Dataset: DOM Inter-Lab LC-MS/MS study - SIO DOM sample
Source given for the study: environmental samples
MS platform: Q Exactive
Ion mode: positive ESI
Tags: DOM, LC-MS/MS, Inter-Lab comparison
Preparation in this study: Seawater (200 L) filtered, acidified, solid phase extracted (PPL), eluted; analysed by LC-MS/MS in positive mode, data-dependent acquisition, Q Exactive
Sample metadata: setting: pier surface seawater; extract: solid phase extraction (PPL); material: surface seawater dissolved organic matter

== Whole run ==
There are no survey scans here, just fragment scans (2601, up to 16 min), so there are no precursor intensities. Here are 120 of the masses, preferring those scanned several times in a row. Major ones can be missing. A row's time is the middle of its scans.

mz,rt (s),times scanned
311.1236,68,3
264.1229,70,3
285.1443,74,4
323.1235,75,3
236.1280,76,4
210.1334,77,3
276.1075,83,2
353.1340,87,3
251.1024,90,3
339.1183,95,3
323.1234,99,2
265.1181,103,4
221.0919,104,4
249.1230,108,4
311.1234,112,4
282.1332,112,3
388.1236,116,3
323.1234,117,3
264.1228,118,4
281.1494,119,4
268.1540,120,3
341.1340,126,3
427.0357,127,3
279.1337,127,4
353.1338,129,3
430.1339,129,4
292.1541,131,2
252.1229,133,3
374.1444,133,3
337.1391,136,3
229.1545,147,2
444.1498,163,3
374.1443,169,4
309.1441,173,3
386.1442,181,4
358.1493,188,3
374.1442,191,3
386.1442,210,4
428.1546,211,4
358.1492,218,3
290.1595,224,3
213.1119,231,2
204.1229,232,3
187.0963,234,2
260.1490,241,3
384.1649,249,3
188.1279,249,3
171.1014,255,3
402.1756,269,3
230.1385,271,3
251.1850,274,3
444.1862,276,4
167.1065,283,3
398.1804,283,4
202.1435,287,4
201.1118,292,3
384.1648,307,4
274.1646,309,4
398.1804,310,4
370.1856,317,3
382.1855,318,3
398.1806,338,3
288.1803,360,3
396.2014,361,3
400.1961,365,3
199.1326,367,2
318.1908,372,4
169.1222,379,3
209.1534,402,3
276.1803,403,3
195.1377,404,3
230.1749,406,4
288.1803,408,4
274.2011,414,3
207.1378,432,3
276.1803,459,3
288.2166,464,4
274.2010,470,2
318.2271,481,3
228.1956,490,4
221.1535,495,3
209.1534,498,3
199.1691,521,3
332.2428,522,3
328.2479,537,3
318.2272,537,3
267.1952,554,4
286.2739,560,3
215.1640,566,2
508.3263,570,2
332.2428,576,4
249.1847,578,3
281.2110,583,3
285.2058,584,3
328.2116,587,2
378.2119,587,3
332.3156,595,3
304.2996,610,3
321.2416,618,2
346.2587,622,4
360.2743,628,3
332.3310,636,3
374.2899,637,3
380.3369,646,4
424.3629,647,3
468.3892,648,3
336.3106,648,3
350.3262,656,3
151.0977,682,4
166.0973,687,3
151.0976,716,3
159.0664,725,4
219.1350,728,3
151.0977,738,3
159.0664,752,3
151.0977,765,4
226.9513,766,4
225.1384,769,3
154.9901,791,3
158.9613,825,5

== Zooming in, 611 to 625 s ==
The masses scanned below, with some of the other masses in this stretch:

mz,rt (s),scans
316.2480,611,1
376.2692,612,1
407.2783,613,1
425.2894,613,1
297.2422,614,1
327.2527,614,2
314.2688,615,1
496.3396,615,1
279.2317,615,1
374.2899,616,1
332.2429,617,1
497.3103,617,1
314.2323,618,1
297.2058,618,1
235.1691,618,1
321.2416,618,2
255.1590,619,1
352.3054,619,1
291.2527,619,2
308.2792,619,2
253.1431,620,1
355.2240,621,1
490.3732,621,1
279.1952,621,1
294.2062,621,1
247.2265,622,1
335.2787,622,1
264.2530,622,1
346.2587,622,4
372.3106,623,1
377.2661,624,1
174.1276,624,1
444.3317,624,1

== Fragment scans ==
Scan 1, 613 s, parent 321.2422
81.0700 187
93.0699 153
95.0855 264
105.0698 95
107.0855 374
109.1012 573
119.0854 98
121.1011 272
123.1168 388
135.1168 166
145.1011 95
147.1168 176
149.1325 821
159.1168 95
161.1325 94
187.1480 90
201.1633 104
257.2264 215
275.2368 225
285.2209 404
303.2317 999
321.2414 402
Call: Ion formula C20H33O3+; adduct and structure open. Estimated probability 1.00.
Peak assignments: 81.0700 C6H9+; 93.0699 C7H9+; 95.0855 C7H11+; 105.0698 C8H9+; 107.0855 C8H11+; 109.1012 C8H13+; 119.0854 C9H11+; 123.1168 C9H15+; 135.1168 C10H15+; 145.1011 C11H13+; 147.1168 C11H15+; 149.1325 C11H17+; 159.1168 C12H15+; 161.1325 C12H17+; 187.1480 C14H19+; 201.1633 C15H21+; 257.2264 C19H29+ (loss of CH2O2 + H2O); 275.2368 C19H31O+ (loss of CH2O2); 285.2209 C20H29O+ (loss of 2 H2O); 303.2317 C20H31O2+ (loss of H2O); 321.2414 C20H33O3+ (precursor)

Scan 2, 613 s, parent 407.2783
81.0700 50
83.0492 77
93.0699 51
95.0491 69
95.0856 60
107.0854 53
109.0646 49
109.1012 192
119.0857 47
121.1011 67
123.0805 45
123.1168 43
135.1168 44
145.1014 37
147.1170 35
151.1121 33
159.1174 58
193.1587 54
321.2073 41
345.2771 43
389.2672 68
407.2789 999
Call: Ion formula C24H39O5+; adduct and structure open. Estimated probability 1.00.
Peak assignments: 81.0700 C6H9+; 83.0492 C5H7O+; 93.0699 C7H9+; 95.0491 C6H7O+; 95.0856 C7H11+; 107.0854 C8H11+; 109.0646 C7H9O+; 109.1012 C8H13+; 119.0857 C9H11+; 123.1168 C9H15+; 135.1168 C10H15+; 145.1014 C11H13+; 147.1170 C11H15+; 151.1121 C10H15O+; 159.1174 C12H15+; 193.1587 C13H21O+; 407.2789 C24H39O5+ (precursor)

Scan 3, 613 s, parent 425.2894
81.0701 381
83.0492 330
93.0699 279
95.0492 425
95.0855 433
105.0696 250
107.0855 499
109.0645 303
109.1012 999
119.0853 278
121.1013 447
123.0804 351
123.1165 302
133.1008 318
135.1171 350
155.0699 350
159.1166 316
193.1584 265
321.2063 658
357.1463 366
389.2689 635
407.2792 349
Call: Ion formula C24H41O6+; adduct and structure open. Estimated probability 1.00.
Peak assignments: 81.0701 C6H9+; 83.0492 C5H7O+; 93.0699 C7H9+; 95.0492 C6H7O+; 95.0855 C7H11+; 105.0696 C8H9+; 107.0855 C8H11+; 109.0645 C7H9O+; 109.1012 C8H13+; 119.0853 C9H11+; 123.1165 C9H15+; 133.1008 C10H13+; 135.1171 C10H15+; 155.0699 C8H11O3+; 159.1166 C12H15+; 193.1584 C13H21O+; 321.2063 C19H29O4+; 389.2689 C24H37O4+ (loss of 2 H2O); 407.2792 C24H39O5+ (loss of H2O)

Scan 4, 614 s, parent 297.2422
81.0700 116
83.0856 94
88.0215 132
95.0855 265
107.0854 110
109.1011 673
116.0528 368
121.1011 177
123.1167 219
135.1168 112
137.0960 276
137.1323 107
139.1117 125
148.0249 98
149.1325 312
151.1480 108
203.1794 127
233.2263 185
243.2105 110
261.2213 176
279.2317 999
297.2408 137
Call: Ion formula C18H33O3+; adduct and structure open. Estimated probability 1.00.
Peak assignments: 81.0700 C6H9+; 83.0856 C6H11+; 95.0855 C7H11+; 107.0854 C8H11+; 109.1011 C8H13+; 123.1167 C9H15+; 135.1168 C10H15+; 137.0960 C9H13O+; 137.1323 C10H17+; 139.1117 C9H15O+; 149.1325 C11H17+; 151.1480 C11H19+; 203.1794 C15H23+; 233.2263 C17H29+ (loss of CH2O2 + H2O); 243.2105 C18H27+ (loss of 3 H2O); 261.2213 C18H29O+ (loss of 2 H2O); 279.2317 C18H31O2+ (loss of H2O); 297.2408 C18H33O3+ (precursor)

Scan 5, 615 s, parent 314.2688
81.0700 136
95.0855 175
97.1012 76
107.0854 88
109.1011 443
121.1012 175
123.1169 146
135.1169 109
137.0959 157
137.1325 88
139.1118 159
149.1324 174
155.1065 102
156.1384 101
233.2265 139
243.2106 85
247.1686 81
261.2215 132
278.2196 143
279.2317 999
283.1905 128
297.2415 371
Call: Ion formula C18H36NO3+; adduct and structure open. Estimated probability 1.00.
Peak assignments: 81.0700 C6H9+; 95.0855 C7H11+; 97.1012 C7H13+; 107.0854 C8H11+; 109.1011 C8H13+; 123.1169 C9H15+; 135.1169 C10H15+; 137.0959 C9H13O+; 137.1325 C10H17+; 139.1118 C9H15O+; 149.1324 C11H17+; 155.1065 C9H15O2+; 156.1384 C9H18NO+; 233.2265 C17H29+; 243.2106 C18H27+; 261.2215 C18H29O+ (loss of 2 H2O + NH3); 279.2317 C18H31O2+ (loss of H2O + NH3); 297.2415 C18H33O3+ (loss of NH3)

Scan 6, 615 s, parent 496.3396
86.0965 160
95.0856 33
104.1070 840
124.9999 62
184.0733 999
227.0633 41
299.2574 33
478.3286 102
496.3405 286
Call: LPC 16:0, C24H50NO7P, [M+H]+; lysophosphatidylcholine by its class-specific fragments. The spectrum gives chain length, not branching or attachment site.
Peak assignments: 86.0965 C5H12N+; 104.1070 C5H14NO+; 124.9999 C2H6O4P+; 184.0733 C5H15NO4P+; 478.3286 C24H49NO6P+ (loss of H2O); 496.3405 C24H51NO7P+ (precursor)

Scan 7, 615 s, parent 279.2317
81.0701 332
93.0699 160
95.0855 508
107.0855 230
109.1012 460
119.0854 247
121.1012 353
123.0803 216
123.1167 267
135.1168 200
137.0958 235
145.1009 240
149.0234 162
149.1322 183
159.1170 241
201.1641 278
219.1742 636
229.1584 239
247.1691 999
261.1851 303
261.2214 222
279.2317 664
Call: Ion formula C18H31O2+; adduct and structure open. Estimated probability 1.00.
Peak assignments: 81.0701 C6H9+; 93.0699 C7H9+; 95.0855 C7H11+; 107.0855 C8H11+; 109.1012 C8H13+; 119.0854 C9H11+; 123.1167 C9H15+; 135.1168 C10H15+; 137.0958 C9H13O+; 145.1009 C11H13+; 149.1322 C11H17+; 201.1641 C15H21+; 219.1742 C15H23O+ (loss of C3H8O); 261.2214 C18H29O+ (loss of H2O); 279.2317 C18H31O2+ (precursor)

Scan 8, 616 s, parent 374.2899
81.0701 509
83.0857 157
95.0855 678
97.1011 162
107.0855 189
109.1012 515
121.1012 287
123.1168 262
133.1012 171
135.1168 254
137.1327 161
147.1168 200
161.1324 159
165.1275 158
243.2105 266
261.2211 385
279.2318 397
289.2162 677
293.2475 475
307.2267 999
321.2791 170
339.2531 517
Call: Ion formula C20H40NO5+; adduct and structure open. Estimated probability 1.00.
Peak assignments: 81.0701 C6H9+; 83.0857 C6H11+; 95.0855 C7H11+; 97.1011 C7H13+; 107.0855 C8H11+; 109.1012 C8H13+; 123.1168 C9H15+; 133.1012 C10H13+; 135.1168 C10H15+; 137.1327 C10H17+; 147.1168 C11H15+; 161.1324 C12H17+; 165.1275 C11H17O+; 243.2105 C18H27+; 261.2211 C18H29O+; 279.2318 C18H31O2+; 289.2162 C19H29O2+; 293.2475 C19H33O2+; 307.2267 C19H31O3+; 339.2531 C20H35O4+ (loss of H2O + NH3)

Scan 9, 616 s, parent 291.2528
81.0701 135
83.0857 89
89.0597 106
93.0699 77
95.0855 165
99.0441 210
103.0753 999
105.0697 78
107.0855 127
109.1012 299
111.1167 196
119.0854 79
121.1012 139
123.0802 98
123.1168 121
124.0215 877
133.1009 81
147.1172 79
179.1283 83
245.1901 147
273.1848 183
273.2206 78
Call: Ion formula probably C16H35O4+. Estimated probability 0.59.
Ranked candidates for C16H34O4 [M+H]+: Luperox 101, CC(C)(C)OOC(C)(C)CCC(C)(C)OOC(C)(C)C, p=13%; 2-(diethoxymethyl)-1,1-diethoxyheptane, CCCCCC(C(OCC)OCC)C(OCC)OCC, p=10%; not listed, p=77%
Peak assignments: 81.0701 C6H9+; 83.0857 C6H11+; 93.0699 C7H9+; 95.0855 C7H11+; 99.0441 C5H7O2+; 103.0753 C5H11O2+; 105.0697 C8H9+; 107.0855 C8H11+; 109.1012 C8H13+; 111.1167 C8H15+; 119.0854 C9H11+; 123.1168 C9H15+; 133.1009 C10H13+; 147.1172 C11H15+; 179.1283 C8H19O4+

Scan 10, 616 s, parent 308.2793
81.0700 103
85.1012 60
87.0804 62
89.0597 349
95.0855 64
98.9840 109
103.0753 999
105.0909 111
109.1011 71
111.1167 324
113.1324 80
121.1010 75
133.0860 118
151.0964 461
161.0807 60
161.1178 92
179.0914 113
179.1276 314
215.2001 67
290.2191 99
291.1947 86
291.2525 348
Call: Ion C16H38NO4+, likely [M+NH4]+ of C16H34O4; structure open. Estimated probability 0.96.
Peak assignments: 81.0700 C6H9+; 85.1012 C6H13+; 87.0804 C5H11O+; 95.0855 C7H11+; 103.0753 C5H11O2+; 105.0909 C5H13O2+; 109.1011 C8H13+; 111.1167 C8H15+; 113.1324 C8H17+; 151.0964 C6H15O4+; 161.1178 C8H17O3+; 179.1276 C8H19O4+; 215.2001 C13H27O2+; 291.2525 C16H35O4+ (loss of NH3)

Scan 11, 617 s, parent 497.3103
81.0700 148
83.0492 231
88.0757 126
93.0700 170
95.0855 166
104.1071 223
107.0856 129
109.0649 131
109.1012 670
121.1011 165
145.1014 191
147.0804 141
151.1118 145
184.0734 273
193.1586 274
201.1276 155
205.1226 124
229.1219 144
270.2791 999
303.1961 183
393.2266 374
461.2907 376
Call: Ion formula C27H45O8+; adduct and structure open. Estimated probability 0.98.
Peak assignments: 81.0700 C6H9+; 83.0492 C5H7O+; 93.0700 C7H9+; 95.0855 C7H11+; 107.0856 C8H11+; 109.0649 C7H9O+; 109.1012 C8H13+; 145.1014 C11H13+; 147.0804 C10H11O+; 151.1118 C10H15O+; 193.1586 C13H21O+; 201.1276 C14H17O+; 205.1226 C13H17O2+; 229.1219 C15H17O2+; 303.1961 C19H27O3+; 393.2266 C22H33O6+; 461.2907 C27H41O6+ (loss of 2 H2O)

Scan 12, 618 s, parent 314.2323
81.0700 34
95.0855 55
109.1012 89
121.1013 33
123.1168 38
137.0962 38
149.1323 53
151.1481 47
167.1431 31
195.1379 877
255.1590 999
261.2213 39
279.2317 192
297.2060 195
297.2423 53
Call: Ion formula C17H32NO4+; adduct and structure open. Estimated probability 0.97.
Peak assignments: 95.0855 C7H11+; 109.1012 C8H13+; 149.1323 C11H17+; 151.1481 C11H19+; 195.1379 C12H19O2+; 255.1590 C14H23O4+ (loss of C3H9N); 297.2060 C17H29O4+ (loss of NH3)

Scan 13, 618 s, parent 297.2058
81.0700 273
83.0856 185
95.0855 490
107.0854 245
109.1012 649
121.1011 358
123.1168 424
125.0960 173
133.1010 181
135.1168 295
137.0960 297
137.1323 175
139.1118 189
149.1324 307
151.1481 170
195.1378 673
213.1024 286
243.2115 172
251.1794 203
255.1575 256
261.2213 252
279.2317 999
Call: Ion formula C17H29O4+; adduct and structure open. Estimated probability 0.91.
Peak assignments: 81.0700 C6H9+; 83.0856 C6H11+; 95.0855 C7H11+; 107.0854 C8H11+; 109.1012 C8H13+; 123.1168 C9H15+; 125.0960 C8H13O+; 133.1010 C10H13+; 135.1168 C10H15+; 137.0960 C9H13O+; 137.1323 C10H17+; 139.1118 C9H15O+; 149.1324 C11H17+; 151.1481 C11H19+; 195.1378 C12H19O2+

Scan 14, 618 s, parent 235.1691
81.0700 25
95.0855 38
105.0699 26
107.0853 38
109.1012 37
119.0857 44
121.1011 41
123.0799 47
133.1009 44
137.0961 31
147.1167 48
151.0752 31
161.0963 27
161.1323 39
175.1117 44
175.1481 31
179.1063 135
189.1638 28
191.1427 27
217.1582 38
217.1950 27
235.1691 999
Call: Ion formula C15H23O2+; adduct and structure open. Estimated probability 1.00.
Peak assignments: 81.0700 C6H9+; 95.0855 C7H11+; 105.0699 C8H9+; 107.0853 C8H11+; 109.1012 C8H13+; 119.0857 C9H11+; 133.1009 C10H13+; 137.0961 C9H13O+ (loss of C6H10O); 147.1167 C11H15+ (loss of C4H8O2); 151.0752 C9H11O2+ (loss of C6H12); 161.0963 C11H13O+ (loss of C4H10O); 161.1323 C12H17+ (loss of C3H6O2); 175.1117 C12H15O+ (loss of C3H8O); 175.1481 C13H19+ (loss of C2H4O2); 179.1063 C11H15O2+ (loss of C4H8); 189.1638 C14H21+ (loss of CH2O2); 191.1427 C13H19O+ (loss of C2H4O); 217.1582 C15H21O+ (loss of H2O); 235.1691 C15H23O2+ (precursor)

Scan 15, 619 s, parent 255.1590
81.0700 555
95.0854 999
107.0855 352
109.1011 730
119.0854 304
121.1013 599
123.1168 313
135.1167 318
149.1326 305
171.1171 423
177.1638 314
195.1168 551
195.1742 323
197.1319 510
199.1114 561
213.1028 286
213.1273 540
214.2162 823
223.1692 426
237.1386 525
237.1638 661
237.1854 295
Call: Ion formula probably C14H23O4+. Estimated probability 0.79.
Ranked candidates for C14H22O4 [M+H]+: CC(=O)OCC1C(C)C=CC(C)C1COC(C)=O, p=8%; CC(=O)OC1(C)CCC(C2(C)CCC(=O)O2)C1C (in silico), p=4%; Pathylactone A, CC(=O)CC1(C)C(C)CCC(O)C12CCC(=O)O2, p=3%; not listed, p=85%
Peak assignments: 81.0700 C6H9+; 95.0854 C7H11+; 107.0855 C8H11+; 109.1011 C8H13+; 119.0854 C9H11+; 123.1168 C9H15+; 135.1167 C10H15+; 149.1326 C11H17+; 171.1171 C13H15+; 177.1638 C13H21+ (loss of CH2O4)

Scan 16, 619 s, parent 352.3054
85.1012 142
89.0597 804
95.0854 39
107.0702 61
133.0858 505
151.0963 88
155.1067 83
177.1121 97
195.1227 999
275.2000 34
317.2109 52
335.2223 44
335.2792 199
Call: Ion C18H42NO5+, likely [M+NH4]+ of C18H38O5; structure open. Estimated probability 0.96.
Ranked candidates for C18H38O5 [M+NH4]+: 2-[2-[2-(2-decoxyethoxy)ethoxy]ethoxy]ethanol, CCCCCCCCCCOCCOCCOCCOCCO, p=37%; 2-[2-[2-[2-(8-methylnonoxy)ethoxy]ethoxy]ethoxy]ethanol, CC(C)CCCCCCCOCCOCCOCCOCCO, p=5%; not listed, p=58%
Peak assignments: 85.1012 C6H13+; 107.0702 C4H11O3+; 151.0963 C6H15O4+; 155.1067 C9H15O2+; 195.1227 C8H19O5+; 335.2792 C18H39O5+ (loss of NH3)

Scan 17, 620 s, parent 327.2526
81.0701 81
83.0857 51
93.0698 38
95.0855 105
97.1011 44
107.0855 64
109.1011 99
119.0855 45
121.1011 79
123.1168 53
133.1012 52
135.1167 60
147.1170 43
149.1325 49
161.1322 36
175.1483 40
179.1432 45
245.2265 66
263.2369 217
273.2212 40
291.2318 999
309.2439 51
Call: Ion formula C19H35O4+; adduct and structure open. Estimated probability 1.00.
Peak assignments: 81.0701 C6H9+; 83.0857 C6H11+; 95.0855 C7H11+; 97.1011 C7H13+; 107.0855 C8H11+; 109.1011 C8H13+; 119.0855 C9H11+; 123.1168 C9H15+; 133.1012 C10H13+; 135.1167 C10H15+; 147.1170 C11H15+; 149.1325 C11H17+; 175.1483 C13H19+; 179.1432 C12H19O+; 245.2265 C18H29+; 263.2369 C18H31O+ (loss of CH2O2 + H2O); 291.2318 C19H31O2+ (loss of 2 H2O)

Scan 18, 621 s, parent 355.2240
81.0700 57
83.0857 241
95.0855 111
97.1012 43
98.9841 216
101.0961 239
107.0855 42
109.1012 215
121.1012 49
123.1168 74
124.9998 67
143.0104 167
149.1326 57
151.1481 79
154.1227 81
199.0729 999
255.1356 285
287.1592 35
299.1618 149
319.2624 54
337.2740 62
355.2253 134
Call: Ion C16H36O6P+, likely [M+H]+ of C16H35O6P; structure open. Estimated probability 0.96.
Ranked candidates for C16H35O6P [M+H]+: CCCCOCCOP(=O)(OCCCC)OCCOCCCC (in silico), p=22%; not listed, p=78%
Peak assignments: 81.0700 C6H9+; 83.0857 C6H11+; 95.0855 C7H11+; 97.1012 C7H13+; 98.9841 H4O4P+; 101.0961 C6H13O+; 107.0855 C8H11+; 109.1012 C8H13+; 123.1168 C9H15+; 124.9998 C2H6O4P+; 143.0104 C2H8O5P+; 149.1326 C11H17+; 151.1481 C11H19+; 199.0729 C6H16O5P+; 255.1356 C10H24O5P+; 299.1618 C12H28O6P+ (loss of C4H8); 355.2253 C16H36O6P+ (precursor)

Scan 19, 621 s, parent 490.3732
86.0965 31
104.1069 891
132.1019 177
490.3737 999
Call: Likely LDGCC 16:0, CCCCCCCCCCCCCCCC(=O)OCC(O)COC(OCC[N+](C)(C)C)C(=O)[O-] or a close isomer (C26H51NO7, [M+H]+). Estimated probability 0.84.
Peak assignments: 104.1069 C5H14NO+; 132.1019 C6H14NO2+; 490.3737 C26H52NO7+ (precursor)

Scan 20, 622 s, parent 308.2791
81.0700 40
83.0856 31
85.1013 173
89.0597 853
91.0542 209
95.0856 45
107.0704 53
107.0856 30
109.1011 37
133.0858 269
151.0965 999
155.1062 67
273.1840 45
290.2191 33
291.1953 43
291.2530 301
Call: [M+NH4]+ of C16H34O4; a weak lead is 2-[2-(2-decoxyethoxy)ethoxy]ethanol, CCCCCCCCCCOCCOCCOCCO or something close to it. Estimated probability 0.54. Class: Organooxygen compounds.
Peak assignments: 85.1013 C6H13+; 91.0542 C7H7+; 95.0856 C7H11+; 107.0704 C4H11O3+; 151.0965 C6H15O4+; 155.1062 C9H15O2+; 291.2530 C16H35O4+ (loss of NH3)

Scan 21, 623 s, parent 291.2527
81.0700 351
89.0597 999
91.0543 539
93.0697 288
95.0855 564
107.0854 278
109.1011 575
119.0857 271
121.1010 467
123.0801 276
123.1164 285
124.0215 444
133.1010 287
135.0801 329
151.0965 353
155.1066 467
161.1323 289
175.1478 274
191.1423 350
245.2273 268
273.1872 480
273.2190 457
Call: Appears at about the same time as scan 20, and together they fit one molecule, C16H34O4, as [M+NH4]+ there and [M+H]+ here. The ion is then C16H35O4+.
Peak assignments: 81.0700 C6H9+; 91.0543 C7H7+; 93.0697 C7H9+; 95.0855 C7H11+; 107.0854 C8H11+; 109.1011 C8H13+; 119.0857 C9H11+; 123.1164 C9H15+; 133.1010 C10H13+; 151.0965 C6H15O4+; 155.1066 C9H15O2+; 175.1478 C13H19+

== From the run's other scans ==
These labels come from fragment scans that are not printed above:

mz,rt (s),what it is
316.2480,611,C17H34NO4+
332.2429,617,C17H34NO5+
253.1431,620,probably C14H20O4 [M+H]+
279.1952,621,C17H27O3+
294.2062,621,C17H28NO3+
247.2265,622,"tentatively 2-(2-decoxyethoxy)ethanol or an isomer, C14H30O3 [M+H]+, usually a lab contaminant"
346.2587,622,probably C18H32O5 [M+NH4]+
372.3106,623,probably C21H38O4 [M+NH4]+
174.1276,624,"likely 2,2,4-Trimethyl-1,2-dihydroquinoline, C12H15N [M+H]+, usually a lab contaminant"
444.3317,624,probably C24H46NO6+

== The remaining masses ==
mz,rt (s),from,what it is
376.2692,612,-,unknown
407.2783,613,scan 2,C24H39O5+
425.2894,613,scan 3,C24H41O6+
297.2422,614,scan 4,C18H33O3+
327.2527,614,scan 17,C19H35O4+
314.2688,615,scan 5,C18H36NO3+
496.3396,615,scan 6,"LPC 16:0, C24H50NO7P [M+H]+"
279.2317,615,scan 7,C18H31O2+
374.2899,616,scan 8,C20H40NO5+
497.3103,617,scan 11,C27H45O8+
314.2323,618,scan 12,C17H32NO4+
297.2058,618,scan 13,C17H29O4+
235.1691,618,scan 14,C15H23O2+
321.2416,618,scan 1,C20H33O3+
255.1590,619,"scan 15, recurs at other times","tentatively C14H23O4+ (perhaps background, or a peak's tail)"
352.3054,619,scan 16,probably C18H38O5 [M+NH4]+
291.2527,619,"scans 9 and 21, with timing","probably [M+H]+ of the molecule that gives 308.2792 (tentatively 2-[2-(2-decoxyethoxy)ethoxy]ethanol or an isomer), usually a lab contaminant"
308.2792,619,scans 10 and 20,"tentatively 2-[2-(2-decoxyethoxy)ethoxy]ethanol or an isomer, C16H34O4 [M+NH4]+, usually a lab contaminant"
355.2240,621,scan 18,probably C16H35O6P [M+H]+
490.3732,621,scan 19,"likely LDGCC 16:0 or an isomer, C26H51NO7 [M+H]+"
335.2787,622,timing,probably [M+H]+ of the molecule that gives 352.3054 (C18H38O5)
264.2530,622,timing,"probably [M+NH4]+ of the molecule that gives 247.2265 (tentatively 2-(2-decoxyethoxy)ethanol or an isomer), usually a lab contaminant"
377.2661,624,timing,probably [M+Na]+ of the molecule that gives 372.3106 (C21H38O4)

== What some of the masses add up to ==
- At 619 s, 2 masses probably come from one molecule, C18H38O5: 352.3054 [M+NH4]+ and 335.2787 [M+H]+.
- At 619 s, 2 masses probably come from one molecule, tentatively 2-[2-(2-decoxyethoxy)ethoxy]ethanol or an isomer (C16H34O4), usually a lab contaminant: 308.2792 [M+NH4]+ and 291.2527 [M+H]+.
- At 622 s, 2 masses probably come from one molecule, tentatively 2-(2-decoxyethoxy)ethanol or an isomer (C14H30O3), usually a lab contaminant: 247.2265 [M+H]+ and 264.2530 [M+NH4]+.
- At 623 s, 2 masses probably come from one molecule, C21H38O4: 372.3106 [M+NH4]+ and 377.2661 [M+Na]+.